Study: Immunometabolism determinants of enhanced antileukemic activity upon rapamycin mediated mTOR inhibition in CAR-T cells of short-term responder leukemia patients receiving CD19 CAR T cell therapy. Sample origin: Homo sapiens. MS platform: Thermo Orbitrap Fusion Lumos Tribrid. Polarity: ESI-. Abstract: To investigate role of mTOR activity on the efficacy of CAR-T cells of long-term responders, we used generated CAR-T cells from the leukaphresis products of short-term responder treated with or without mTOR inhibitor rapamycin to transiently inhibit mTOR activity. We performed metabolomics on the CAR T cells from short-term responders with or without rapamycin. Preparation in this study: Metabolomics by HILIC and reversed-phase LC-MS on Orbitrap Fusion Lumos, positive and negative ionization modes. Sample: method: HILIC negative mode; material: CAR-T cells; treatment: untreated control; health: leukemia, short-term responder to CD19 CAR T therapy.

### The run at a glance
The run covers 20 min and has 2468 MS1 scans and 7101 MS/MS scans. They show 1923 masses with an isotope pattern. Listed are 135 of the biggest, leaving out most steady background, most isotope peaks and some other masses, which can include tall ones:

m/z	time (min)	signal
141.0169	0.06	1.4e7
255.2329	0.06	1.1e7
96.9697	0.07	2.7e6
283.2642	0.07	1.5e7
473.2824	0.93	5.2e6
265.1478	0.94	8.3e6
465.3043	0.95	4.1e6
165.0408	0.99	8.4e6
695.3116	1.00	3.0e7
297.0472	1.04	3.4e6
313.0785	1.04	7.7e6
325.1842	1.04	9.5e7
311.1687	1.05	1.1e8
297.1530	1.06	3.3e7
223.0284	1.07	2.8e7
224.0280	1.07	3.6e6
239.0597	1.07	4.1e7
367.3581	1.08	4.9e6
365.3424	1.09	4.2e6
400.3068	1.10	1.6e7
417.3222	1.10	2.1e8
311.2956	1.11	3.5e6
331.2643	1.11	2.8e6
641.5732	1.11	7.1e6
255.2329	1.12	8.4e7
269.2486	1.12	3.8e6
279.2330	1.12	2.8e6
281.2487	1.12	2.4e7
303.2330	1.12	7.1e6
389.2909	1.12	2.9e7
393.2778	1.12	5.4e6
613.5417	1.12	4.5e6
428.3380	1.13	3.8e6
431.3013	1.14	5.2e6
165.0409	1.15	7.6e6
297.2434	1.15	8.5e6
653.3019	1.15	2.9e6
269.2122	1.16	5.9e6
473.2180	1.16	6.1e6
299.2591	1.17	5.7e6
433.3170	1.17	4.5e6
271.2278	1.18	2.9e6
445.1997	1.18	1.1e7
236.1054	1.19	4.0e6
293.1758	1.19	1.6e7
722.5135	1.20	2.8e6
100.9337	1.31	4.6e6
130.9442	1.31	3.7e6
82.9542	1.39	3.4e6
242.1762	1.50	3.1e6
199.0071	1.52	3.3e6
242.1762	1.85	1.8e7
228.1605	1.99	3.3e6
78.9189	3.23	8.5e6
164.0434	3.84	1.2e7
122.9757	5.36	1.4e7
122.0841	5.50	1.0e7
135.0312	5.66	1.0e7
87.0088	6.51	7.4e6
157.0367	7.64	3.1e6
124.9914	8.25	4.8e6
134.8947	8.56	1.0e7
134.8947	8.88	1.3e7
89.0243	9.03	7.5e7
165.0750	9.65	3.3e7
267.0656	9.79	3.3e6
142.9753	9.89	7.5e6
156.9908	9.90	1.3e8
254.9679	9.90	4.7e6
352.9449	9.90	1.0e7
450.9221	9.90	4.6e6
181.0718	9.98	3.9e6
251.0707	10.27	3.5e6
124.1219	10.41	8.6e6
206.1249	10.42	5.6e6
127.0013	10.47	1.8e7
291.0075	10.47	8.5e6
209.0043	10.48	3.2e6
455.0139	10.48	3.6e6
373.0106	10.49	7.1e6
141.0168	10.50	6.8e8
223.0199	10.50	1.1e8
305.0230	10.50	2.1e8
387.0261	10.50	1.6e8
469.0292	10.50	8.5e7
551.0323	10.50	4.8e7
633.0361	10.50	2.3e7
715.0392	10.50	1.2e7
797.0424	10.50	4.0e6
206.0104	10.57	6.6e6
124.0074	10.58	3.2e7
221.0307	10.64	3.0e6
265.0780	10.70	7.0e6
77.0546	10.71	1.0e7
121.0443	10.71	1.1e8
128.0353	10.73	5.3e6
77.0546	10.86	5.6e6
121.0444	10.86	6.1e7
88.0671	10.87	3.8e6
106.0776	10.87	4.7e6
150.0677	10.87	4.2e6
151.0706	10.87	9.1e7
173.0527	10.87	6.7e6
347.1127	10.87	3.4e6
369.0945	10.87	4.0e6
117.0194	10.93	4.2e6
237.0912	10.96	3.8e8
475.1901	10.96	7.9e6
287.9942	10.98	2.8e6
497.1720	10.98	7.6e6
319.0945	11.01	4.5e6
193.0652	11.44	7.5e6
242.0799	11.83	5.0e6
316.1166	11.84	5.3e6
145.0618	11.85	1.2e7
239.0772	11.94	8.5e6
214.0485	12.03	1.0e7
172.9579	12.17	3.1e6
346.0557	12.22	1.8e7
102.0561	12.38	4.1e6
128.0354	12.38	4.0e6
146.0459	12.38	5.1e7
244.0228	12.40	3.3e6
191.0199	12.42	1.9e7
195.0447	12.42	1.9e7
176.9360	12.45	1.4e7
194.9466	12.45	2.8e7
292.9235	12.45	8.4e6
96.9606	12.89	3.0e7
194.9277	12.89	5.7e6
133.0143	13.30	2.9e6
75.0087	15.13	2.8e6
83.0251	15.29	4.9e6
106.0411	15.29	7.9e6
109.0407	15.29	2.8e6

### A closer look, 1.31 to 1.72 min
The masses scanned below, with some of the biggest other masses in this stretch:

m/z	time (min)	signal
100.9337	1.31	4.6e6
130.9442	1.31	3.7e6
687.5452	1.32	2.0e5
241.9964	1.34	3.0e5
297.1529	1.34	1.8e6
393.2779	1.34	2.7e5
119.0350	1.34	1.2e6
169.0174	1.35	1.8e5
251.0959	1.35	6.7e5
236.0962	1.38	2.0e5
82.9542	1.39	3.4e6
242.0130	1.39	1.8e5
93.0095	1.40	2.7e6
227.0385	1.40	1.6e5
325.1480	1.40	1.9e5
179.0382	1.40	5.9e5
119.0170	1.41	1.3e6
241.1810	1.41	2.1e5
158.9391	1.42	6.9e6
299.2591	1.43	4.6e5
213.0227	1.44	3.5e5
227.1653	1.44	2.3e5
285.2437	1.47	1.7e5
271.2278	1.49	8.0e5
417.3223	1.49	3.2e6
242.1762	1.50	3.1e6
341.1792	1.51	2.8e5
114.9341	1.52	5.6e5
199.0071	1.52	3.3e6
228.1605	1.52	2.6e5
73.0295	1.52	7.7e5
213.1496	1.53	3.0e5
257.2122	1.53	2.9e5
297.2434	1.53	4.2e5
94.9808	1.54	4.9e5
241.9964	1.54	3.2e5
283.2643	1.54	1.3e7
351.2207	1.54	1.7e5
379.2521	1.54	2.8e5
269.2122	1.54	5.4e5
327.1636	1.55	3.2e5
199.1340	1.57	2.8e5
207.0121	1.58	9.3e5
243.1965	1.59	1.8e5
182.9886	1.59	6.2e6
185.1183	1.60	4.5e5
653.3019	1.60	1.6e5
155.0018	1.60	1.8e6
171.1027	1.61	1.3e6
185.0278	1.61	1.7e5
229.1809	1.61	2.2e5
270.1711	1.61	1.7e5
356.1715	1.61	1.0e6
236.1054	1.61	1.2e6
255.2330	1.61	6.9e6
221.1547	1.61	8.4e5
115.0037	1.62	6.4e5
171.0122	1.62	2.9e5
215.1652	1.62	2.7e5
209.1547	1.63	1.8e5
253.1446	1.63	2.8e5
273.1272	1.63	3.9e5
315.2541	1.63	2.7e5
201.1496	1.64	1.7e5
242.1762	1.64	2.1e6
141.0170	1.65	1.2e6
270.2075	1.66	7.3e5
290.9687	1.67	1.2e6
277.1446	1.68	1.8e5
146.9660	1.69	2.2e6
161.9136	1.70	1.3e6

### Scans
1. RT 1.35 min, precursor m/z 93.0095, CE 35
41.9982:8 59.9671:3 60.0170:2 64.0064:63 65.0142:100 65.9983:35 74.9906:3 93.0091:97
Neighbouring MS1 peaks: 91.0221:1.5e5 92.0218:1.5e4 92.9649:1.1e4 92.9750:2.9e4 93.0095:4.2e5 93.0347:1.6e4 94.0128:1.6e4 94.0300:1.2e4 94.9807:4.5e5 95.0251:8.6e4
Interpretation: Ion C4HN2O-, likely [M-H]- of C4H2N2O; structure open.
Chance of each structure for C4H2N2O [M-H]-:
2-(hydroxymethylidene)propanedinitrile, N#CC(C#N)=CO 50%
other 50%
Fragment ions:
93.0091 = C4HN2O- (precursor)
65.9983 = C3NO-
65.0142 = C3HN2-
64.0064 = C3N2-•

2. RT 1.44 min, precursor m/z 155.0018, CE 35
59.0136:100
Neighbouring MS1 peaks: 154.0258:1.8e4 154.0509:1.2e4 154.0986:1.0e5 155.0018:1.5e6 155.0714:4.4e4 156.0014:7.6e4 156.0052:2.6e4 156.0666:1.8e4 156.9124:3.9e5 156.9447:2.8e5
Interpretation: Best ion formula, uncertain: C3H7O5S-. The call may need more than this one scan.
Chance of each structure for C3H8O5S [M-H]-:
LLQ, O=S(=O)(O)CC(O)CO 45%
2,2-dihydroxypropane-1-sulfonic acid, CC(O)(O)CS(=O)(=O)O 3%
other 52%
Fragment ions:
59.0136 = C2H3O2-

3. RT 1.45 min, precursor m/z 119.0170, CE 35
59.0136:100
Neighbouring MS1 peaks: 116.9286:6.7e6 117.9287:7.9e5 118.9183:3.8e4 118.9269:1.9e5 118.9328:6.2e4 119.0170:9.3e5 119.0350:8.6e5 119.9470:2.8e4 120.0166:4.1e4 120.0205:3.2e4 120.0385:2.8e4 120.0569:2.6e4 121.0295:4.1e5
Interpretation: Best ion formula, uncertain: C4H7O2S-. Another ion of the same compound would help confirm this. The spectrum may be mixed.
Fragment ions:
59.0136 = C2H3O2-

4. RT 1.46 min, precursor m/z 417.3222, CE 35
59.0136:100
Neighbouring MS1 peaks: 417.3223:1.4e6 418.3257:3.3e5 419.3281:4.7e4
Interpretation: Ion formula C23H45O6-; adduct and structure open. A better scan would help confirm this.
Fragment ions:
59.0136 = C2H3O2-

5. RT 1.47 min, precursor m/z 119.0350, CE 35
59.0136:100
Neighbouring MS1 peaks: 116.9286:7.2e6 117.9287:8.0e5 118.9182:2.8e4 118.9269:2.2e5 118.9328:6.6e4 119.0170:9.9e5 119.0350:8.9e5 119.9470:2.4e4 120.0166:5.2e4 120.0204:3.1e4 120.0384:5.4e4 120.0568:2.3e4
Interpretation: Ion formula C4H7O4-; adduct and structure open. Another ion of the same compound would help confirm this. The spectrum may be mixed.
Fragment ions:
59.0136 = C2H3O2-

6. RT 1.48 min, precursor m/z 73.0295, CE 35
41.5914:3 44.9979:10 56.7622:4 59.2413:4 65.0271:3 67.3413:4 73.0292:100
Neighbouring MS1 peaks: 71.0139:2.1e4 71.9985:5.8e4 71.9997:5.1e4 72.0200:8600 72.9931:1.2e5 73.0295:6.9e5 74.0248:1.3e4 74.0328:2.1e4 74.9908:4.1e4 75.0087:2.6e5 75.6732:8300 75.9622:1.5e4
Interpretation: Ion formula C3H5O2-; adduct and structure open. Possibly formed in the source.

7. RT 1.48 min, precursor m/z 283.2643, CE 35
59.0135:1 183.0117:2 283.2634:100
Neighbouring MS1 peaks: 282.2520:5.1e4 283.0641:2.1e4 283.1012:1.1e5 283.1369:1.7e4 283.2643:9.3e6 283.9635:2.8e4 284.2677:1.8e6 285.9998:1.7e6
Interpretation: Best ion formula, uncertain: C18H35O2-. A better scan would help confirm this.

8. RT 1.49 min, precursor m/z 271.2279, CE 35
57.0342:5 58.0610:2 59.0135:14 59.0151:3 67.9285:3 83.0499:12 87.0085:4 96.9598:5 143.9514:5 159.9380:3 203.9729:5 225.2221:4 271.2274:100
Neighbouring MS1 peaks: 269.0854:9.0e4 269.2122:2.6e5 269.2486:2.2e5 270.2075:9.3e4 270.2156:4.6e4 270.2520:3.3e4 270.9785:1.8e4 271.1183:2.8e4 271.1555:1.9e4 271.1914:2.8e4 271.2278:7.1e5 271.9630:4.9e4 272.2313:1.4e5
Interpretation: Ion formula C16H31O3-; adduct and structure open.
Fragment ions:
271.2274 = C16H31O3- (precursor)
225.2221 = C15H29O-
87.0085 = C3H3O3-
83.0499 = C5H7O-
59.0135 = C2H3O2-
57.0342 = C3H5O-

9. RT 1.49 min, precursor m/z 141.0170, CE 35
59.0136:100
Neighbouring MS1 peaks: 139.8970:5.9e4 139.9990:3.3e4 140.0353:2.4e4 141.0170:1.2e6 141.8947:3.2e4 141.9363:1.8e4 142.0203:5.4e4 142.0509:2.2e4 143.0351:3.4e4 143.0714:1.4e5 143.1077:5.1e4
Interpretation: Probably not a sample metabolite as such: salt cluster ion, C4H6O4Na-.

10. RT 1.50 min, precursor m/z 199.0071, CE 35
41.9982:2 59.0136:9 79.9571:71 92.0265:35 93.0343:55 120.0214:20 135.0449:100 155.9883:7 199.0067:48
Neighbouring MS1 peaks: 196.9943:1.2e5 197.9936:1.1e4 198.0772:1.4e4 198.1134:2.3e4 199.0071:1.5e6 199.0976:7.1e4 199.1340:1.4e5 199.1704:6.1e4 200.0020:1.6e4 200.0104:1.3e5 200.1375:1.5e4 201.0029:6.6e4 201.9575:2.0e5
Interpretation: Likely 4-acetylbenzenesulfonic acid, CC(=O)c1ccc(S(=O)(=O)O)cc1 (C8H8O4S, [M-H]-). Likely class: Organooxygen compounds.
Chance of each structure for C8H8O4S [M-H]-:
4-acetylbenzenesulfonic acid, CC(=O)c1ccc(S(=O)(=O)O)cc1 74%
other 26%
Fragment ions:
199.0067 = C8H7O4S- (precursor)
135.0449 = C8H7O2-
120.0214 = C7H4O2-•
93.0343 = C6H5O-
92.0265 = C6H4O-•
59.0136 = C2H3O2-

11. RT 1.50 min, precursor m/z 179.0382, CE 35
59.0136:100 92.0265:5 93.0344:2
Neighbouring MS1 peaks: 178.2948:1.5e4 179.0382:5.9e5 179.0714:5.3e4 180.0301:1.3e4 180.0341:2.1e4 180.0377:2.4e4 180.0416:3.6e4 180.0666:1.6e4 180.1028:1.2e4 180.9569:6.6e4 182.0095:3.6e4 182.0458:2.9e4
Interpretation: Ion C6H11O4S-, likely [M-H]- of C6H12O4S; structure open. A better scan would help confirm this.
Fragment ions:
59.0136 = C2H3O2-

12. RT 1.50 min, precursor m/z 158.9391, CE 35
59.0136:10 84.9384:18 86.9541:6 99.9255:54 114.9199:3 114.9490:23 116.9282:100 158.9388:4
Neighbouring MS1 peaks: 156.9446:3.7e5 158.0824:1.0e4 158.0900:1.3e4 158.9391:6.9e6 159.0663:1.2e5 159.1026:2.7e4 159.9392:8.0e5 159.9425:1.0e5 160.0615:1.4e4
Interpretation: Likely inorganic or metal-containing ion.

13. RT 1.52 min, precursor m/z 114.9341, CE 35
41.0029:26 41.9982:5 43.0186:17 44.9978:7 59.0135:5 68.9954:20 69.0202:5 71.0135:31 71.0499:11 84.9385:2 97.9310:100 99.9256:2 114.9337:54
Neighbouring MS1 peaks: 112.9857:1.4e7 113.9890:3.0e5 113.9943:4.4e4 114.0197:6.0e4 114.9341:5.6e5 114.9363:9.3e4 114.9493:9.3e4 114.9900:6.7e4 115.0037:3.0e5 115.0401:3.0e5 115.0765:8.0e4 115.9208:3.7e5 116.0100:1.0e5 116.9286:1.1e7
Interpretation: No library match. No formula scored well. The spectrum may be mixed.

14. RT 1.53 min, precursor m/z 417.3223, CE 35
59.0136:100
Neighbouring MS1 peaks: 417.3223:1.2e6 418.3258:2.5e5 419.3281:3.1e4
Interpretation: Ion formula C23H45O6-; adduct and structure open. A better scan would help confirm this.
Fragment ions:
59.0136 = C2H3O2-

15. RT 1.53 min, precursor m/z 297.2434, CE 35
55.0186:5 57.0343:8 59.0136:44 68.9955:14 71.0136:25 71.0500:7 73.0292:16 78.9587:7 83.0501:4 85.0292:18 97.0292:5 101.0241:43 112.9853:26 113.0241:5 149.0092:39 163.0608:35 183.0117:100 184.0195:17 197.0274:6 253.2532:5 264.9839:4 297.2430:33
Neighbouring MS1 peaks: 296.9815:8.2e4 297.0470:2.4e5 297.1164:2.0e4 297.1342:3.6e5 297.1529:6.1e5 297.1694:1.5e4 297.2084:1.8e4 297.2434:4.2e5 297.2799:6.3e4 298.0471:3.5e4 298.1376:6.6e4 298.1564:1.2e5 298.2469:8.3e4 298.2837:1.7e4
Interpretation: Ion C18H33O3-, likely [M-H]- of C18H34O3; structure open. The spectrum may be mixed.

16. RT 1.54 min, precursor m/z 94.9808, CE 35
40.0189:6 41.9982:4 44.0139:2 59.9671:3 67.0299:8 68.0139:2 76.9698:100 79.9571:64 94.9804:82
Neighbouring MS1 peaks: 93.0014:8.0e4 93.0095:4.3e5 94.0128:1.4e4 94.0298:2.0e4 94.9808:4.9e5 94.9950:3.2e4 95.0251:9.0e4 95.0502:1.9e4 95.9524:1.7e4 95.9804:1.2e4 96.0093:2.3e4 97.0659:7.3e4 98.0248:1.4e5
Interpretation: Likely inorganic or metal-containing ion.

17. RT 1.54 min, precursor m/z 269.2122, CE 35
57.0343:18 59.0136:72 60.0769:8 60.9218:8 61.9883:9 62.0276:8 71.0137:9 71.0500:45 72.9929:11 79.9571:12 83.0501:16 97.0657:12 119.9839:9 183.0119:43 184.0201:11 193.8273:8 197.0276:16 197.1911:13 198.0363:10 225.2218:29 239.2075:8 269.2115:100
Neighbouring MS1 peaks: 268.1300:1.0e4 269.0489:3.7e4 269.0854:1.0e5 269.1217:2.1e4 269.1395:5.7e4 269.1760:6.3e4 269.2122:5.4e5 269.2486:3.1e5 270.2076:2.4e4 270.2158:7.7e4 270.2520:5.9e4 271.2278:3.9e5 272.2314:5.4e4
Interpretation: Ion formula C16H29O3-; adduct and structure open.
Fragment ions:
269.2115 = C16H29O3- (precursor)
225.2218 = C15H29O-
197.1911 = C13H25O-
97.0657 = C6H9O-
83.0501 = C5H7O-
72.9929 = C2HO3-
71.0500 = C4H7O-
71.0137 = C3H3O2-
59.0136 = C2H3O2-
57.0343 = C3H5O-

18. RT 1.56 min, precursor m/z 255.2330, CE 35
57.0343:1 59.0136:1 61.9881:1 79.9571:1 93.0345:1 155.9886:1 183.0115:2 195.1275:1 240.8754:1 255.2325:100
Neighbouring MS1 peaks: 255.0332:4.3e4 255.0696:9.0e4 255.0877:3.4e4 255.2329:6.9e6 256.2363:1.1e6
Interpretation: Ion formula C16H31O2-; adduct and structure open.

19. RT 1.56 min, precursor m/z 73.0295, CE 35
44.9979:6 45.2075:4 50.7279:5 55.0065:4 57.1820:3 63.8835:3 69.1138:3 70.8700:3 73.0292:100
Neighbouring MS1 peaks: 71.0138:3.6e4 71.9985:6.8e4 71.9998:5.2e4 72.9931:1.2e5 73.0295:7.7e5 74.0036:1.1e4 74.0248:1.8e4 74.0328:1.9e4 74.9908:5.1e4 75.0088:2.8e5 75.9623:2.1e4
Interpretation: Ion formula C3H5O2-; adduct and structure open. Possibly formed in the source.

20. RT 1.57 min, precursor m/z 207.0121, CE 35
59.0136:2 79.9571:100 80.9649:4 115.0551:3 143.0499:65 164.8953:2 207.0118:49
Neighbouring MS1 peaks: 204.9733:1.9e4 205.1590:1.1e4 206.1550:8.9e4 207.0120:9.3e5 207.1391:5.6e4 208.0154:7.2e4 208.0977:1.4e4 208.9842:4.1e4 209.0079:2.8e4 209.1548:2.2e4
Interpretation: Ion C10H7O3S-, likely [M-H]- of C10H8O3S; structure open.
Fragment ions:
207.0118 = C10H7O3S- (precursor)
143.0499 = C10H7O-
80.9649 = HO3S-

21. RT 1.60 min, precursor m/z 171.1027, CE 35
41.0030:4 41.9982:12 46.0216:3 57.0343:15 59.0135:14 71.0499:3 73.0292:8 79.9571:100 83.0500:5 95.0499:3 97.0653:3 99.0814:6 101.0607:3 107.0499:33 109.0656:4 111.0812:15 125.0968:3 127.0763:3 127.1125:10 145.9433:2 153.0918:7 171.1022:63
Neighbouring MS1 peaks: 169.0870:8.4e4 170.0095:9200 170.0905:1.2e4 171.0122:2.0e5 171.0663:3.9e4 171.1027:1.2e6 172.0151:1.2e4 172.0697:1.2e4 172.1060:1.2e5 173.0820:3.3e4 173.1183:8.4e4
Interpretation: Ion formula C9H15O3-; adduct and structure open.

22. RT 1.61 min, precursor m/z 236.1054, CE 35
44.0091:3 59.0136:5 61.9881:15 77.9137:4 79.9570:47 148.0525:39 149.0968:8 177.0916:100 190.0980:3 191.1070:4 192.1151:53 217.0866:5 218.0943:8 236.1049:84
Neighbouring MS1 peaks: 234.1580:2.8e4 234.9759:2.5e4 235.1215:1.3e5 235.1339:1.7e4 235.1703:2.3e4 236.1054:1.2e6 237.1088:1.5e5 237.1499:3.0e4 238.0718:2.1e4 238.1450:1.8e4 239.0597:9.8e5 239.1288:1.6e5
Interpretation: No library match. No formula scored well. Neutral losses: CO2 to 192.1151. Small ions: 59.0136 C2H3O2-.

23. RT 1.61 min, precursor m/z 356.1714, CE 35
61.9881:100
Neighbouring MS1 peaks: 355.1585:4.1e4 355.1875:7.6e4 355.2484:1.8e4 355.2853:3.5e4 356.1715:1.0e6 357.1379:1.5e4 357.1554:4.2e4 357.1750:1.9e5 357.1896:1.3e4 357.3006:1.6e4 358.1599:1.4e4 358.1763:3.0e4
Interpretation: Ion formula C17H26NO7-; adduct and structure open. A better scan would help confirm this.

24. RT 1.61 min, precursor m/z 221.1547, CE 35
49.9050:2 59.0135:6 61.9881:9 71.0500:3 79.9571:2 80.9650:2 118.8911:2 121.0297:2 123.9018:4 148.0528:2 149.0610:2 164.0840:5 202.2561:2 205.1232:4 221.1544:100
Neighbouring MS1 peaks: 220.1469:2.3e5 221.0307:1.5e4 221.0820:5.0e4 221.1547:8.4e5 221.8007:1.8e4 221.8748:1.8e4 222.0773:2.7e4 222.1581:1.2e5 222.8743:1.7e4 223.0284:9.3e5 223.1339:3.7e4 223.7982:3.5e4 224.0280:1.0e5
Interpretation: Ion formula C14H21O2-; adduct and structure open.

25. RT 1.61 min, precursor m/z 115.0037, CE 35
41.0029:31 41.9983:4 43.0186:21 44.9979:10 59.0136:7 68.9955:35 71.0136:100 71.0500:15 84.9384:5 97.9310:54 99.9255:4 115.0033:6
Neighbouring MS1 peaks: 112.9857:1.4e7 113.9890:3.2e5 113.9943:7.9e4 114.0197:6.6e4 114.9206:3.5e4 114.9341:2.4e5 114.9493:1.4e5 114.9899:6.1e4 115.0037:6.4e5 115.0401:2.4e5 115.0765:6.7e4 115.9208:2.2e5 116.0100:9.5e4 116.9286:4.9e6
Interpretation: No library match. No formula scored well. Neutral losses: CO2 to 71.0136, C2H2O3 to 41.0029. Small ions: 71.0136 C3H3O2-, 59.0136 C2H3O2-, 43.0186 C2H3O-, 41.0029 C2HO-. The spectrum may be mixed.

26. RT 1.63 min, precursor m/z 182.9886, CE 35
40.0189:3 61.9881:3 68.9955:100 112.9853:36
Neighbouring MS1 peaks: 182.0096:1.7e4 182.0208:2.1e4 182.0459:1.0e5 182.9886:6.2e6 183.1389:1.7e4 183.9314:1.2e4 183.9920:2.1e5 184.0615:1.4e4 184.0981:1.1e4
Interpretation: Ion formula C3HF6O2-; adduct and structure open. Likely class: Organooxygen compounds.
Fragment ions:
112.9853 = C2F3O2-
68.9955 = CF3-

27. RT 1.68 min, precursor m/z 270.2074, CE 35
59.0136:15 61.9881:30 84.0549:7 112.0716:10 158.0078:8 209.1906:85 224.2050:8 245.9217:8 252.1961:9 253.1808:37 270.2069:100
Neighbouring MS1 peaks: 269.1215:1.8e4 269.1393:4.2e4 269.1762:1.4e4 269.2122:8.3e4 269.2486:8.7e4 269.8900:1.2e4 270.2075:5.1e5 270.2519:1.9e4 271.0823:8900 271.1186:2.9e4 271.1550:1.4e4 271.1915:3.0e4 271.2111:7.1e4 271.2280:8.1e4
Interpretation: Ion formula C15H28NO3-; adduct and structure open.
Fragment ions:
270.2069 = C15H28NO3- (precursor)
253.1808 = C15H25O3-
252.1961 = C15H26NO2-
209.1906 = C14H25O-
59.0136 = C2H3O2-

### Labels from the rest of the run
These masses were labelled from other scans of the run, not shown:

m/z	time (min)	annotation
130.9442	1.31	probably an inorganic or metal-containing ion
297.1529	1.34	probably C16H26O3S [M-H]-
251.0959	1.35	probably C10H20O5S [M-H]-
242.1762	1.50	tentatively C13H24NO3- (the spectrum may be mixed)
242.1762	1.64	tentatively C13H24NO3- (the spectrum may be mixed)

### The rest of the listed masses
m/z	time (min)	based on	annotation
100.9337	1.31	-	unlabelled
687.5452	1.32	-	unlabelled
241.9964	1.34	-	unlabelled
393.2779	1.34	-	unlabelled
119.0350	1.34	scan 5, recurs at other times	probably C4H7O4- (the spectrum may be mixed) (perhaps background, or a peak's tail)
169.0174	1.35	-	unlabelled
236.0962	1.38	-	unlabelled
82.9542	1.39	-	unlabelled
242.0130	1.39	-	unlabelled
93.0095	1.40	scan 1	probably C4H2N2O [M-H]-
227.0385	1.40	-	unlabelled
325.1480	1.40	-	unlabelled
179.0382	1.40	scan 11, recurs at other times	probably C6H12O4S [M-H]- (perhaps background, or a peak's tail)
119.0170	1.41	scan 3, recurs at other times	tentatively C4H7O2S- (the spectrum may be mixed) (perhaps background, or a peak's tail)
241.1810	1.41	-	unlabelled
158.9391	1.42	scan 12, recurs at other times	probably an inorganic or metal-containing ion (perhaps background, or a peak's tail)
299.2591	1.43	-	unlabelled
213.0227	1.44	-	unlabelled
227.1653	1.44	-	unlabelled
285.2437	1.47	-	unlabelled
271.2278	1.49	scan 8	C16H31O3-
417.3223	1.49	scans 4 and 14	probably C23H45O6-
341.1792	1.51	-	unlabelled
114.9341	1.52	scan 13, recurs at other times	unlabelled (perhaps background, or a peak's tail)
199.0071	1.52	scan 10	likely 4-acetylbenzenesulfonic acid, C8H8O4S [M-H]-
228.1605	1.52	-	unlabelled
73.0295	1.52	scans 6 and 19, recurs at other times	probably C3H5O2- (perhaps background, or a peak's tail)
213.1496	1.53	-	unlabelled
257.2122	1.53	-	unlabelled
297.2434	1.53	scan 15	probably C18H34O3 [M-H]- (the spectrum may be mixed)
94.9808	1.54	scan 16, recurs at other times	probably an inorganic or metal-containing ion (perhaps background, or a peak's tail)
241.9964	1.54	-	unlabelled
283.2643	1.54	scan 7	tentatively C18H35O2-
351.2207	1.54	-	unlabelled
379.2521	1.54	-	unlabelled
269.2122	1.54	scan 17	C16H29O3-
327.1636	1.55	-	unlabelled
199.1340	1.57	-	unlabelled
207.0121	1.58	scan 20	probably C10H8O3S [M-H]-
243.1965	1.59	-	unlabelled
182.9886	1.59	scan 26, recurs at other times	C3HF6O2- (perhaps background, or a peak's tail)
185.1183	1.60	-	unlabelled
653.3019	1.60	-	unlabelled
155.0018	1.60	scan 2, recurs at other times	tentatively C3H7O5S- (perhaps background, or a peak's tail)
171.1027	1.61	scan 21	probably C9H15O3-
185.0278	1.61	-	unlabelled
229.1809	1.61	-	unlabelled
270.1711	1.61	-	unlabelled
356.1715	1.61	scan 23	probably C17H26NO7-
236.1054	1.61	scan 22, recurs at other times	unlabelled (perhaps background, or a peak's tail)
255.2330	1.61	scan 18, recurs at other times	probably C16H31O2- (perhaps background, or a peak's tail)
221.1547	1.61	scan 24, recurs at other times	probably C14H21O2- (perhaps background, or a peak's tail)
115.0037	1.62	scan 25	unlabelled
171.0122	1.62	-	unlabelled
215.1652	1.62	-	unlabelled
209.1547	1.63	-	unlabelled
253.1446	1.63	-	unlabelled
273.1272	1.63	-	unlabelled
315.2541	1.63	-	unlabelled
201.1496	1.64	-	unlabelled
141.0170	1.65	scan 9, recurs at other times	probably a salt cluster ion (perhaps background, or a peak's tail)
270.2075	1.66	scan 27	C15H28NO3-
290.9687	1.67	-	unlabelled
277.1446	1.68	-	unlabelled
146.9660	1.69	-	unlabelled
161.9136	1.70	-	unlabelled